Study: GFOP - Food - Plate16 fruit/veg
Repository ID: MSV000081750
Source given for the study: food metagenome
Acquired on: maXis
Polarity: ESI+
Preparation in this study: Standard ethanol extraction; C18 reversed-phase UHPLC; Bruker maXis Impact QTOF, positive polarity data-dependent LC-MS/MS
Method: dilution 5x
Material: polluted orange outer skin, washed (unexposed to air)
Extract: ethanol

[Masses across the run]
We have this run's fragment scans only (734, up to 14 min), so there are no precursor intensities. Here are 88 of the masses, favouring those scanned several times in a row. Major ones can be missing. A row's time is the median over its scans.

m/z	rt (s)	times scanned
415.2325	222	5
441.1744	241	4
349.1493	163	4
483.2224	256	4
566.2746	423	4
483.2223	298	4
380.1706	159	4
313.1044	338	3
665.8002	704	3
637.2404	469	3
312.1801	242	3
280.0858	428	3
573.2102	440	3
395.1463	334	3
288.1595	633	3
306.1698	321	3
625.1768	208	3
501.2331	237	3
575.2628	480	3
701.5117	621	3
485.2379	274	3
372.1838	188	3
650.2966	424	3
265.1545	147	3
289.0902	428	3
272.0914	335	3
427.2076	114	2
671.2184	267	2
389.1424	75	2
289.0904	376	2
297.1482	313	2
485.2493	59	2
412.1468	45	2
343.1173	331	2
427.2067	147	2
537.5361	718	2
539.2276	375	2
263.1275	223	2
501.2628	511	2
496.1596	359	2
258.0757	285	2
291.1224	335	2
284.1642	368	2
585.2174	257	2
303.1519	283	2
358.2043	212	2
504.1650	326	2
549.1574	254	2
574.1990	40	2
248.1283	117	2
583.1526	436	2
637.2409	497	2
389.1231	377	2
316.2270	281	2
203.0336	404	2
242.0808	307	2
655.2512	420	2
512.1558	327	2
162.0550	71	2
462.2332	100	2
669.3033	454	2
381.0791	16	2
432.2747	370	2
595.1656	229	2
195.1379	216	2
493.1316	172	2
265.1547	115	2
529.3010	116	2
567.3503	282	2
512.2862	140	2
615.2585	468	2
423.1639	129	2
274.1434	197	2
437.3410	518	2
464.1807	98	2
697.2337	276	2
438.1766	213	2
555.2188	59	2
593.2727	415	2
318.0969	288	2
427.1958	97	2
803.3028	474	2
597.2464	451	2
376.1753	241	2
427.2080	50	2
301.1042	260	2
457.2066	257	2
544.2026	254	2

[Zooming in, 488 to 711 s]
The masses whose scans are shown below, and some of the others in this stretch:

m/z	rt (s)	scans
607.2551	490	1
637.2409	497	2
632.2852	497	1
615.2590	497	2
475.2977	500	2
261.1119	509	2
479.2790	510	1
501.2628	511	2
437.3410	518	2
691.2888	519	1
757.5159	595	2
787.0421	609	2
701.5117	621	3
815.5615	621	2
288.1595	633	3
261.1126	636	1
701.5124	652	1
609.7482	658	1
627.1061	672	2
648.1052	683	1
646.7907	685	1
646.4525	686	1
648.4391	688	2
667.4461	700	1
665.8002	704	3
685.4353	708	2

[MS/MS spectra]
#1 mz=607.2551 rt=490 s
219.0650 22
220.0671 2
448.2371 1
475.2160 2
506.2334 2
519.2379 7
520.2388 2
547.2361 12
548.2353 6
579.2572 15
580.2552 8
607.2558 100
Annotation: Tentative composition C35H35N4O6+. This spectrum alone may not be enough to confirm it.

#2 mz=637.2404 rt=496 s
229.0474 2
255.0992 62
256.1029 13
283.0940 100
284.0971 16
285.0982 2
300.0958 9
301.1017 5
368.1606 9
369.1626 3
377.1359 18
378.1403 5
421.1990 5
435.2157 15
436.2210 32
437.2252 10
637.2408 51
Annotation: Likely formula C36H38O9 ([M+Na]+, ion C36H38NaO9+). Confidence 0.70.
Peak assignments: 637.2408 C36H38NaO9+ precursor; 421.1990 C24H30NaO5+; 377.1359 C21H22NaO5+; 301.1017 C24H13+; 283.0940 C15H16NaO4+; 255.0992 C14H16NaO3+

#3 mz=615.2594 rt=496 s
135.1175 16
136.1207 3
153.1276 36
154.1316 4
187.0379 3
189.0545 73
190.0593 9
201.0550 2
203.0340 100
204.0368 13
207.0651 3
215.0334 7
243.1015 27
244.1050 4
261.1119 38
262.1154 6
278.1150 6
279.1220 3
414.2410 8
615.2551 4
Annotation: Comes out with scan 2, and together they fit one molecule, C36H38O9, as [M+Na]+ there and [M+H]+ here. So this ion is probably C36H39O9+.
Peak assignments: 615.2551 C36H39O9+ precursor; 261.1119 C15H17O4+; 243.1015 C15H15O3+; 215.0334 C12H7O4+; 203.0340 C11H7O4+; 189.0545 C11H9O3+; 153.1276 C10H17O+; 135.1175 C10H15+

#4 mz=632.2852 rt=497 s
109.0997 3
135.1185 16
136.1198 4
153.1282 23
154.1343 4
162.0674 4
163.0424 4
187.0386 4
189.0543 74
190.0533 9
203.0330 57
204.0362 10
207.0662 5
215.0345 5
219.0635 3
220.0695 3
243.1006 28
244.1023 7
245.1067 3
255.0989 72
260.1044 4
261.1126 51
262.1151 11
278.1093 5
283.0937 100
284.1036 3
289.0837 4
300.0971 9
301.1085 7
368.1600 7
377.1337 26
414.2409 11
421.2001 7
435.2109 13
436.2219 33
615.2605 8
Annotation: Comes out with scan 2, and the two masses fit one molecule, C36H38O9, as [M+Na]+ there and [M+NH4]+ here. The ion is then C36H42NO9+.

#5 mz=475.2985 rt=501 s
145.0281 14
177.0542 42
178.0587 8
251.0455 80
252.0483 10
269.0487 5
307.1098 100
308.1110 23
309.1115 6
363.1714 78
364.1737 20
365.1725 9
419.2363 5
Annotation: [M+H]+ of C28H43O4P; best candidate, uncertain: bis(2,4-ditert-butylphenyl) hydrogen phosphate, CC(C)(C)c1ccc(OP(=O)(O)Oc2ccc(C(C)(C)C)cc2C(C)(C)C)c(C(C)(C)C)c1.

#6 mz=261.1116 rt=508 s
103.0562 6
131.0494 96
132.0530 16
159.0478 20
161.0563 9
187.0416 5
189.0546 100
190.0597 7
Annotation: Likely formula C15H16O4 ([M+H]+, ion C15H17O4+). Confidence 0.74. Likely class: Coumarins and derivatives.
Possible structures (probability): 13% Meranzin, COc1ccc2ccc(=O)oc2c1CC(O)C(C)(C)O as [M+H-H2O]+; 9% Isomeranzin, COc1ccc2ccc(=O)oc2c1CC(=O)C(C)C as [M+H]+; 8% Meranzin, COc1ccc2ccc(=O)oc2c1CC1OC1(C)C as [M+H]+; 70% other
Peak assignments: 189.0546 C11H9O3+; 131.0494 C9H7O+

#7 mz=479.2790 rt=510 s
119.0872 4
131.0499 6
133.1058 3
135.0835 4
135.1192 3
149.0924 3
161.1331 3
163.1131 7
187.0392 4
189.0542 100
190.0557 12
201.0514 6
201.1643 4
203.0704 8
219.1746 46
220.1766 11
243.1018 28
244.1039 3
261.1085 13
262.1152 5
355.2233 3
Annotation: Tentative composition C30H39O5+. Confidence 0.59.
Peak assignments: 243.1018 C15H15O3+; 219.1746 C15H23O+; 203.0704 C12H11O3+; 201.1643 C15H21+; 189.0542 C11H9O3+; 131.0499 C9H7O+

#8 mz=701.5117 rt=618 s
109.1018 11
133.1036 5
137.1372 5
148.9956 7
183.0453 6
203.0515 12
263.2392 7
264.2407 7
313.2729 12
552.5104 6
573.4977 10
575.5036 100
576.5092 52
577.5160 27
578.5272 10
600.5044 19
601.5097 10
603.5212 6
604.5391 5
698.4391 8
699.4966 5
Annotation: Tentative composition C39H74O8P+. This spectrum alone may not be enough to confirm it. Confidence 0.53.
Possible structures for C39H73O8P [M+H]+ (probability): 29% 1-palmitoyl-2-linoleoyl-glycero-3-phosphoethanol, CCCCCC=CCC=CCCCCCCCC(=O)OC(COC(=O)CCCCCCCCCCCCCCC)COP(=O)(O)OCC; 5% CCCCCC=CCC=CCCCCCCCC(=O)OCC(COP(=O)(O)OCC)OC(=O)CCCCCCCCCCCCCCC; 3% CCCCCC=CCC=CCCCCCCCC(=O)OC(COC(=O)C(C)CCCCCCCCCCCCC)COP(=O)(O)OCC; 63% other
Peak assignments: 576.5092 C37H68O4+•; 575.5036 C37H67O4+; 313.2729 C19H37O3+; 109.1018 C8H13+

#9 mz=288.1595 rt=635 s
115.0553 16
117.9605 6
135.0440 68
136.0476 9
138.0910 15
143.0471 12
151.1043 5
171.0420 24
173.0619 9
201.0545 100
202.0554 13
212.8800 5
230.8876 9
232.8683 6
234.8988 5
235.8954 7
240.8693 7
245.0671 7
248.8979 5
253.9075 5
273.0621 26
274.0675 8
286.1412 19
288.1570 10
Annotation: Likely formula C17H21NO3 ([M+H]+, ion C17H22NO3+). Confidence 0.86. Likely class: Benzodioxoles. A better scan would help confirm this.
Peak assignments: 288.1570 C17H22NO3+ precursor; 201.0545 C12H9O3+; 138.0910 C8H12NO+; 135.0440 C8H7O2+; 115.0553 C9H7+

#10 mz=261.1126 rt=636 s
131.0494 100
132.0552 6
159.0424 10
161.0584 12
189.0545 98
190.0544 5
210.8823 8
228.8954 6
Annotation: Likely formula C15H16O4 ([M+H]+, ion C15H17O4+). Confidence 0.73.
Possible structures (probability): 13% Meranzin, COc1ccc2ccc(=O)oc2c1CC(O)C(C)(C)O as [M+H-H2O]+; 9% Isomeranzin, COc1ccc2ccc(=O)oc2c1CC(=O)C(C)C as [M+H]+; 8% Meranzin, COc1ccc2ccc(=O)oc2c1CC1OC1(C)C as [M+H]+; 70% other
Peak assignments: 189.0545 C11H9O3+; 131.0494 C9H7O+

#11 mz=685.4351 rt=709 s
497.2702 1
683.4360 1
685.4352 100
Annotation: Ion formula C42H63NaO4P+; adduct and structure open. This ion alone may not settle the call.

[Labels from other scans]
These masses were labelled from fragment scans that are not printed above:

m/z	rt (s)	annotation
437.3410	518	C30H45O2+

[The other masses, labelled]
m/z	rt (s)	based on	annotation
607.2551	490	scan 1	tentatively C35H35N4O6+
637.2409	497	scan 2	probably C36H38O9 [M+Na]+
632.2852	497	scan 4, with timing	probably [M+NH4]+ of the molecule that gives 637.2409 (C36H38O9)
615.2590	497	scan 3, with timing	probably [M+H]+ of the molecule that gives 637.2409 (C36H38O9)
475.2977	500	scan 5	tentatively bis(2,4-ditert-butylphenyl) hydrogen phosphate, C28H43O4P [M+H]+, usually a lab contaminant
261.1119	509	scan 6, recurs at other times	probably C15H16O4 [M+H]+ (perhaps background, or a peak's tail)
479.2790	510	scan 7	tentatively C30H39O5+
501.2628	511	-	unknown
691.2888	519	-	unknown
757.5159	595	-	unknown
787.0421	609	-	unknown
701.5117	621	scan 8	tentatively C39H74O8P+
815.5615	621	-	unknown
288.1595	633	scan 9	probably C17H21NO3 [M+H]+
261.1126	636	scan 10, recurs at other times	probably C15H16O4 [M+H]+ (perhaps background, or a peak's tail)
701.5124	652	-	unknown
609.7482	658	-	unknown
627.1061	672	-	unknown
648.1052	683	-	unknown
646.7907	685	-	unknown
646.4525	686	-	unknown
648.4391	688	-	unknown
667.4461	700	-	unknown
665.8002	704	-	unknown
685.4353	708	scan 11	probably C42H63NaO4P+

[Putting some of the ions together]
- At 497 s, 3 masses probably come from one molecule, C36H38O9: 637.2409 [M+Na]+, 615.2590 [M+H]+ and 632.2852 [M+NH4]+.